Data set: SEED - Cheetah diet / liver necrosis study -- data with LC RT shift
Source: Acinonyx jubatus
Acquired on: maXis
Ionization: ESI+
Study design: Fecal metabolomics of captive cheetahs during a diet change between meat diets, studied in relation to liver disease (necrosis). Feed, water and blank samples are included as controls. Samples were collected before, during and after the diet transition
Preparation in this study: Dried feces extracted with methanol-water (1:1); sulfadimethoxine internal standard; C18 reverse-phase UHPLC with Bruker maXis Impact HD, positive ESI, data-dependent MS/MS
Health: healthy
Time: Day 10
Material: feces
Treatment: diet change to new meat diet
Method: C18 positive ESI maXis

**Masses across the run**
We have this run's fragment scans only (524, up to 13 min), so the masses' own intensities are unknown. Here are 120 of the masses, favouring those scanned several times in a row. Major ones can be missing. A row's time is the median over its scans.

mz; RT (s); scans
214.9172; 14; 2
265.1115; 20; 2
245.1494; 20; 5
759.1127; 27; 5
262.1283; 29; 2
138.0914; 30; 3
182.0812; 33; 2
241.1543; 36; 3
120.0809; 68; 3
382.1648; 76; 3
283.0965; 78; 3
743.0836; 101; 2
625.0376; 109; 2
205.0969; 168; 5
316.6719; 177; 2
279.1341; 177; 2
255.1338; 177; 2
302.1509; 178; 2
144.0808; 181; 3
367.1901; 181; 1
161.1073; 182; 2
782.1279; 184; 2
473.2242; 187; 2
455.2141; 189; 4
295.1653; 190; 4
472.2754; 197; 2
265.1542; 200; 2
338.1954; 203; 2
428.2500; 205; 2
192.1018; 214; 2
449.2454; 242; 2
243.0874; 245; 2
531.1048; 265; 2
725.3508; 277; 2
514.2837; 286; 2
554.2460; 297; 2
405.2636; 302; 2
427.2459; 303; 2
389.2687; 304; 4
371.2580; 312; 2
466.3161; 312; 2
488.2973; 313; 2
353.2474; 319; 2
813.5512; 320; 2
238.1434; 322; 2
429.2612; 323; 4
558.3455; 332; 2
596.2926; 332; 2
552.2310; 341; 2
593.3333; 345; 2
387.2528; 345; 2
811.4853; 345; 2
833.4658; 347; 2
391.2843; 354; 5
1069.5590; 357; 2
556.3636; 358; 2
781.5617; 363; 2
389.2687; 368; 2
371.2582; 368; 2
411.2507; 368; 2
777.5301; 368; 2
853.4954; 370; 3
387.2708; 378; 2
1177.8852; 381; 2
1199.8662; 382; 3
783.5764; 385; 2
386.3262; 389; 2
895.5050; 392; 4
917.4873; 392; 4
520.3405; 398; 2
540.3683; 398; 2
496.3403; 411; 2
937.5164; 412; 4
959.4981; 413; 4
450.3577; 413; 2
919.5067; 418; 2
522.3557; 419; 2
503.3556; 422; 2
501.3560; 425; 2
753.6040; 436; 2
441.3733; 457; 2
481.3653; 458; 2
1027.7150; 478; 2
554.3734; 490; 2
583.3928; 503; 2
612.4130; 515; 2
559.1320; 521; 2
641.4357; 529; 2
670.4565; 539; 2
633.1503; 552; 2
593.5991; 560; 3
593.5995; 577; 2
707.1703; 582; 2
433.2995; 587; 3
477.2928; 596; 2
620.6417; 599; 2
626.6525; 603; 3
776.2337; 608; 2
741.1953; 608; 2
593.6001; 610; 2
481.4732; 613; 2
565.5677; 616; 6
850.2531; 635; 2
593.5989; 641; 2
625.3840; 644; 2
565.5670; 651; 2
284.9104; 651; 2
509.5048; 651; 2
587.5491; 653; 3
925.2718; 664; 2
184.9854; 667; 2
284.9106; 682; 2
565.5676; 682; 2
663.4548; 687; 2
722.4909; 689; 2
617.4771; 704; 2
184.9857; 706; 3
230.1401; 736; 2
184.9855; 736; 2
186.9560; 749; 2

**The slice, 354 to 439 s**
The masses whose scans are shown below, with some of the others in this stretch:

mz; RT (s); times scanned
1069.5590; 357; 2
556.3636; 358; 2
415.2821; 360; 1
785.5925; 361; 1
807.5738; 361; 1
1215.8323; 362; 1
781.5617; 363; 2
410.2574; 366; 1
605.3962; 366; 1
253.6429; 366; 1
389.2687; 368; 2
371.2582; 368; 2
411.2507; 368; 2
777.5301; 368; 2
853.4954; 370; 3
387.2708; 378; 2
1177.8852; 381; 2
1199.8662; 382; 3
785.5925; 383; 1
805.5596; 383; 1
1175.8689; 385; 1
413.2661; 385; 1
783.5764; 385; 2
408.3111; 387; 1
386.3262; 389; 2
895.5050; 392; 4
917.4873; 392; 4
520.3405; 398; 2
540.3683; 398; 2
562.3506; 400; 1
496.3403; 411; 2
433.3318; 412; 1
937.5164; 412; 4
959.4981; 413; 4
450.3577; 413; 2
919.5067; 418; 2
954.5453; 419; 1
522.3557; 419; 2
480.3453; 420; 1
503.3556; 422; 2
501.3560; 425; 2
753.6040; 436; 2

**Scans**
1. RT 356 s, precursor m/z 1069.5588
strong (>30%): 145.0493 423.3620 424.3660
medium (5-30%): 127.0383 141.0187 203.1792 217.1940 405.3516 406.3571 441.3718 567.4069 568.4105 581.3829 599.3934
Likely Soyasaponin bg, CC1=C(O)C(=O)CC(OC2CC(C)(C)CC3C4=CCC5C6(C)CCC(OC7OC(C(=O)O)C(O)C(O)C7OC7OC(CO)C(O)C(O)C7OC7OC(C)C(O)C(O)C7O)C(C)(CO)C6CCC5(C)C4(C)CCC23C)O1 or a close isomer (C54H84O21, [M+H]+).
Annotated peaks: 127.0383 = C6H7O3+ | 141.0187 = C6H5O4+ | 145.0493 = C6H9O4+ | 203.1792 = C15H23+ | 217.1940 = C16H25+ | 405.3516 = C30H45+ | 423.3620 = C30H47O+ | 441.3718 = C30H49O2+ | 599.3934 = C36H55O7+

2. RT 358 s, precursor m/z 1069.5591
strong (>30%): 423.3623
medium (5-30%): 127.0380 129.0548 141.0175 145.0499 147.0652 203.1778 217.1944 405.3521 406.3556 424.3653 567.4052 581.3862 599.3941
Likely Soyasaponin bg, CC1=C(O)C(=O)CC(OC2CC(C)(C)CC3C4=CCC5C6(C)CCC(OC7OC(C(=O)O)C(O)C(O)C7OC7OC(CO)C(O)C(O)C7OC7OC(C)C(O)C(O)C7O)C(C)(CO)C6CCC5(C)C4(C)CCC23C)O1 or a close isomer (C54H84O21, [M+H]+).
Annotated peaks: 127.0380 = C6H7O3+ | 129.0548 = C6H9O3+ | 141.0175 = C6H5O4+ | 145.0499 = C6H9O4+ | 147.0652 = C6H11O4+ | 217.1944 = C16H25+ | 405.3521 = C30H45+ | 423.3623 = C30H47O+ | 599.3941 = C36H55O7+

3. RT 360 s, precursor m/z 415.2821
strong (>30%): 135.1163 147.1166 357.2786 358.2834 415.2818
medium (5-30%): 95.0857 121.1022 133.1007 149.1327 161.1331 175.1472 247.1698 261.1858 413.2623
[M+Na]+ of C24H40O4: Deoxycholic acid, CC(CCC(=O)O)C1CCC2C3CCC4CC(O)CCC4(C)C3CC(O)C12C, or an isomer much like it.
Annotated peaks: 95.0857 = C7H11+ | 133.1007 = C10H13+ | 135.1163 = C10H15+ | 147.1166 = C11H15+ | 149.1327 = C11H17+ | 161.1331 = C12H17+ | 175.1472 = C13H19+ | 247.1698 = C16H23O2+ | 261.1858 = C17H25O2+ | 357.2786 = C24H37O2+ | 415.2818 = C24H40NaO4+ precursor
Candidates for C24H40O4 [M+Na]+, with the chance of each: Deoxycholic acid, CC(CCC(=O)O)C1CCC2C3CCC4CC(O)CCC4(C)C3CC(O)C12C, p=45% | CC(CCC(=O)O)C1CCC2C3CCC4CC(O)CCC4(C)C3C(O)CC12C, p=6% | ChenoDeoxyCholic acid, CC(CCC(=O)O)C1CCC2C3C(O)CC4CC(O)CCC4(C)C3CCC12C, p=5% | CC(CCC(=O)O)C1CC(O)C2C3CCC4CC(O)CCC4(C)C3CCC12C, p=3% | Avideoxycholic acid, CC(CCC(=O)O)C1C(O)CC2C3CCC4CC(O)CCC4(C)C3CCC21C, p=3% | none of these, p=38%

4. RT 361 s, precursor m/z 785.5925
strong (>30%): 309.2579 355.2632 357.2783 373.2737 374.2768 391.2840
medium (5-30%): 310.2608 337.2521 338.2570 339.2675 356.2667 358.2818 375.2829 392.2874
Appears at about the same time as scan 3, and together they fit one molecule, C24H40O4, as [M+Na]+ there and [2M+H]+ here. The ion is then C48H81O8+.
Annotated peaks: 309.2579 = C23H33+ | 337.2521 = C24H33O+ | 339.2675 = C24H35O+ | 355.2632 = C24H35O2+ | 357.2783 = C24H37O2+ | 373.2737 = C24H37O3+ | 391.2840 = C24H39O4+

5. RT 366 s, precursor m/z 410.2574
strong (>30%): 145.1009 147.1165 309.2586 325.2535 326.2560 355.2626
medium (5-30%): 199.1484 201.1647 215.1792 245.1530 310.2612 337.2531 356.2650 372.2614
Small ions: 147.1165 C11H15+, 145.1009 C11H13+. No confident formula. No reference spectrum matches.

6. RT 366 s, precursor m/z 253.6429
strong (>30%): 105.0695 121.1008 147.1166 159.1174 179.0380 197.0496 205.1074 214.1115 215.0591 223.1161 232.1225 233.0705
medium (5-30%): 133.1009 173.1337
No confident formula. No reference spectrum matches.

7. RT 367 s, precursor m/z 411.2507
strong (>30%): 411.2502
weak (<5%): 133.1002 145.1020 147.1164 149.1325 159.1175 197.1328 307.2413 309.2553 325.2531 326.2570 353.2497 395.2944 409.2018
Tentatively 3,12-Diketocholanic acid, CC(CCC(=O)O)C1CCC2C3CCC4CC(=O)CCC4(C)C3CC(=O)C12C (C24H36O4, [M+Na]+). Class: Steroids and steroid derivatives.
Annotated peaks: 133.1002 = C10H13+ | 145.1020 = C11H13+ | 147.1164 = C11H15+ | 149.1325 = C11H17+ | 159.1175 = C12H15+ | 197.1328 = C15H17+ | 307.2413 = C23H31+ | 325.2531 = C23H33O+ loss of CH3NaO3 | 326.2570 = C21H35NaO+• | 411.2502 = C24H36NaO4+ precursor
Candidates for C24H36O4 [M+Na]+, with the chance of each: 3,12-Diketocholanic acid, CC(CCC(=O)O)C1CCC2C3CCC4CC(=O)CCC4(C)C3CC(=O)C12C, p=60% | CC(C=CC(=O)O)C1CCC2C3C(=O)CC4CC(O)CCC4(C)C3CCC12C, p=7% | none of these, p=33%

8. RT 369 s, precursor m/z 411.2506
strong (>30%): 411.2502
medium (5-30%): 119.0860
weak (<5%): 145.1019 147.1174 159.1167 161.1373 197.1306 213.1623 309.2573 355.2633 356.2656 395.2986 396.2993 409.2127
Tentative composition C24H36NaO4+.
Annotated peaks: 119.0860 = C9H11+ | 145.1019 = C11H13+ | 147.1174 = C11H15+ | 159.1167 = C12H15+ | 309.2573 = C23H33+ | 411.2502 = C24H36NaO4+ precursor

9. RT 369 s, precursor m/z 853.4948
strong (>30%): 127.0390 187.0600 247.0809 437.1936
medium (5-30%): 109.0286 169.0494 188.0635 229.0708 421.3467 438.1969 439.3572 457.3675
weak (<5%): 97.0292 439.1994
Likely formula C45H72O15 ([M+H]+, ion C45H73O15+).
Annotated peaks: 109.0286 = C6H5O2+ | 127.0390 = C6H7O3+ | 169.0494 = C8H9O4+ | 187.0600 = C8H11O5+ | 229.0708 = C10H13O6+ | 247.0809 = C10H15O7+ | 421.3467 = C30H45O+ | 439.3572 = C30H47O2+ | 457.3675 = C30H49O3+

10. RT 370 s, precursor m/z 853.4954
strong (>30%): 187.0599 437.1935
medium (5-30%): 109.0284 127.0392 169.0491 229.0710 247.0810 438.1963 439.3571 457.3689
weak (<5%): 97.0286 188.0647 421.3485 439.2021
Likely formula C45H72O15 ([M+H]+, ion C45H73O15+).

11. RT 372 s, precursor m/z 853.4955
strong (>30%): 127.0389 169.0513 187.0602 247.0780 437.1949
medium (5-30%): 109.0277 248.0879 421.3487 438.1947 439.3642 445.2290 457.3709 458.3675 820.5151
Likely formula C45H72O15 ([M+H]+, ion C45H73O15+). This scan alone may not settle the call.
Annotated peaks: 109.0277 = C6H5O2+ | 127.0389 = C6H7O3+ | 187.0602 = C8H11O5+ | 437.1949 = C26H29O6+ | 445.2290 = C18H37O12+

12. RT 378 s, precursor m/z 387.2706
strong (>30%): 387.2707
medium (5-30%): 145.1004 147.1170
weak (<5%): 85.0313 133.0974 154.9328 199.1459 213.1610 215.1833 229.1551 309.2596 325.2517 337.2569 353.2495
Small ions: 147.1170 C11H15+, 133.0974 C5H13N2O2+. No confident formula. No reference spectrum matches.

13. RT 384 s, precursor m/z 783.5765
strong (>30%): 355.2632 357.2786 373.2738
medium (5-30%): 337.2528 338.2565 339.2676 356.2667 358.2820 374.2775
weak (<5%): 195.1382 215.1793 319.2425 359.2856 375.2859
Tentatively CC(CCC(=O)O)C1CCC2C3C(O)CC4CC(OC(=O)CCC(C)C5CCC6C7C(O)CC8CC(O)CCC8(C)C7CC(O)C56C)CCC4(C)C3CCC12C or a related isomer (C48H78O8, [M+H]+).
Annotated peaks: 319.2425 = C24H31+ | 337.2528 = C24H33O+ | 339.2676 = C24H35O+ | 355.2632 = C24H35O2+ | 357.2786 = C24H37O2+ | 373.2738 = C24H37O3+
Candidates for C48H78O8 [M+H]+, with the chance of each: CC(CCC(=O)O)C1CCC2C3C(O)CC4CC(OC(=O)CCC(C)C5CCC6C7C(O)CC8CC(O)CCC8(C)C7CC(O)C56C)CCC4(C)C3CCC12C, p=38% | CC(CCC(=O)OC1CCC2(C)C(C1)CC(O)C1C2CC(O)C2(C)C(C(C)CCC(=O)O)CCC12)C1CCC2C3CCC4CC(O)CCC4(C)C3CC(O)C12C, p=10% | CC(CCC(=O)OC1CCC2(C)C(C1)CC(O)C1C2CC(O)C2(C)C(C(C)CCC(=O)O)CCC12)C1CCC2C3C(O)CC4CC(O)CCC4(C)C3CCC12C, p=7% | none of these, p=45%

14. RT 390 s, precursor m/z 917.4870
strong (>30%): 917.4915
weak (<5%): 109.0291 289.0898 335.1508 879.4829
Tentative composition C47H74NaO16+. This scan alone may not settle the call.
Annotated peaks: 109.0291 = C6H5O2+ | 289.0898 = C10H18NaO8+ | 917.4915 = C47H74NaO16+ precursor

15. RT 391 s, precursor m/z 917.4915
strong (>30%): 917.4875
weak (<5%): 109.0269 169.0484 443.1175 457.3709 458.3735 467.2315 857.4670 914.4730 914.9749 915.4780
Tentative composition C47H74NaO16+. This scan alone may not settle the call.

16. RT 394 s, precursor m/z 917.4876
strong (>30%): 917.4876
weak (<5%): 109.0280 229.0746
Tentative composition C47H74NaO16+. This scan alone may not settle the call.
Annotated peaks: 109.0280 = C6H5O2+ | 917.4876 = C47H74NaO16+ precursor

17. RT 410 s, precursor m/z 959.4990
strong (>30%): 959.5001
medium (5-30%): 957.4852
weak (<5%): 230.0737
The ion is C49H76NaO17+. Another ion of the same compound would help confirm this.

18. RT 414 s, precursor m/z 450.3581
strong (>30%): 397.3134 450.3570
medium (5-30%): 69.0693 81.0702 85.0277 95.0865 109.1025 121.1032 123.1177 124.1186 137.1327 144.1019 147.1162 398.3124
The ion is C27H48NO4+. This scan alone may not settle the call.
Annotated peaks: 69.0693 = C5H9+ | 81.0702 = C6H9+ | 85.0277 = C4H5O2+ | 95.0865 = C7H11+ | 123.1177 = C9H15+ | 137.1327 = C10H17+ | 144.1019 = C7H14NO2+ | 147.1162 = C11H15+ | 450.3570 = C27H48NO4+ precursor

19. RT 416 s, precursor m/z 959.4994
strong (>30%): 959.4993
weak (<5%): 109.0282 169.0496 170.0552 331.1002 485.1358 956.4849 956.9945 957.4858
Tentative composition C49H76NaO17+. Another ion of the same compound would help confirm this.
Annotated peaks: 109.0282 = C6H5O2+ | 169.0496 = C8H9O4+ | 331.1002 = C12H20NaO9+ | 959.4993 = C49H76NaO17+ precursor

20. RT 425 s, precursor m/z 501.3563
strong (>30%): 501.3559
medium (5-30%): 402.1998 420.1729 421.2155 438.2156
Tentative composition C29H50NaO5+. This scan alone may not settle the call.

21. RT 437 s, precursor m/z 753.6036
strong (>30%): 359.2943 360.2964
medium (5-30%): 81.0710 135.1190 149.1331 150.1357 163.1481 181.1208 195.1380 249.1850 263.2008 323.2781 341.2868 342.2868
Tentative composition C48H81O6+. Another ion of the same compound would help confirm this.
Annotated peaks: 149.1331 = C11H17+ | 163.1481 = C12H19+ | 195.1380 = C12H19O2+ | 249.1850 = C16H25O2+ | 263.2008 = C17H27O2+ | 359.2943 = C24H39O2+

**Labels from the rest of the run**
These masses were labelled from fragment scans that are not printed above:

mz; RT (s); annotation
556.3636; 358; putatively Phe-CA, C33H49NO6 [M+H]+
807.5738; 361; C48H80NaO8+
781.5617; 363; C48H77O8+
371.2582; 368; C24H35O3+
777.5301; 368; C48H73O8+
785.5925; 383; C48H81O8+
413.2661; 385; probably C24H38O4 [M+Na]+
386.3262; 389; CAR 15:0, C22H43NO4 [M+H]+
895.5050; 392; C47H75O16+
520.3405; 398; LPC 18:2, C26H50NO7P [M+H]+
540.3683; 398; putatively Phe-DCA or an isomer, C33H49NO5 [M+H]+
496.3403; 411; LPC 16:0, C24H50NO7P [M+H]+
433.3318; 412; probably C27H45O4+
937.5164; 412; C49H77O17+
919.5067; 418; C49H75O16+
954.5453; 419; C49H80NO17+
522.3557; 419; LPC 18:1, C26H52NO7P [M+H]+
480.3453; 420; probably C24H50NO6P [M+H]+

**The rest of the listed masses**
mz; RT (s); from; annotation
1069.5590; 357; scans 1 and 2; likely Soyasaponin bg or an isomer, C54H84O21 [M+H]+
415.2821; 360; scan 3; Deoxycholic acid or an isomer, C24H40O4 [M+Na]+
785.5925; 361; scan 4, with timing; probably [2M+H]+ of the molecule that gives 415.2821 (Deoxycholic acid or an isomer)
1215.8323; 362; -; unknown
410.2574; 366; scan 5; unknown
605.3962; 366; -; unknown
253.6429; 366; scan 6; unknown
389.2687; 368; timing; probably [M+H]+ of the molecule that gives 411.2507 (tentatively 3,12-Diketocholanic acid)
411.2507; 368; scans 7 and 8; tentatively 3,12-Diketocholanic acid, C24H36O4 [M+Na]+
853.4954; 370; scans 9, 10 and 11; probably C45H72O15 [M+H]+
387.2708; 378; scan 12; unknown
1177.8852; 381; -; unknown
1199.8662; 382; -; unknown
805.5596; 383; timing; probably [M+Na]+ of the molecule that gives 783.5764 (C48H78O8)
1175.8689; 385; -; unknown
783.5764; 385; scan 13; tentatively CC(CCC(=O)O)C1CCC2C3C(O)CC4CC(OC(=O)CCC(C)C5CCC6C7C(O)CC8CC(O)CCC8(C)C7CC(O)C56C)CCC4(C)C3CCC12C or an isomer, C48H78O8 [M+H]+
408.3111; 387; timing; probably [M+NH4]+ of the molecule that gives 413.2661 (C24H38O4)
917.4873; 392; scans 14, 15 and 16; tentatively C47H74NaO16+
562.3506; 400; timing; probably [M+Na]+ of the molecule that gives 540.3683 (putatively Phe-DCA or an isomer)
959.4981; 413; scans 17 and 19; probably C49H76NaO17+
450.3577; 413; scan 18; probably C27H48NO4+
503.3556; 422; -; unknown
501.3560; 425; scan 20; tentatively C29H50NaO5+
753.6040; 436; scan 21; tentatively C48H81O6+

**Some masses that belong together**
- At 360 s, 2 masses probably come from one molecule, Deoxycholic acid or an isomer (C24H40O4): 415.2821 [M+Na]+ and 785.5925 [2M+H]+.
- At 368 s, 2 masses probably come from one molecule, tentatively 3,12-Diketocholanic acid (C24H36O4): 411.2507 [M+Na]+ and 389.2687 [M+H]+.
- At 385 s, 2 masses probably come from one molecule, C24H38O4: 413.2661 [M+Na]+ and 408.3111 [M+NH4]+.
- At 385 s, 2 masses probably come from one molecule, tentatively CC(CCC(=O)O)C1CCC2C3C(O)CC4CC(OC(=O)CCC(C)C5CCC6C7C(O)CC8CC(O)CCC8(C)C7CC(O)C56C)CCC4(C)C3CCC12C or an isomer (C48H78O8): 783.5764 [M+H]+ and 805.5596 [M+Na]+.
- At 398 s, 2 masses probably come from one molecule, putatively Phe-DCA or an isomer (C33H49NO5): 540.3683 [M+H]+ and 562.3506 [M+Na]+.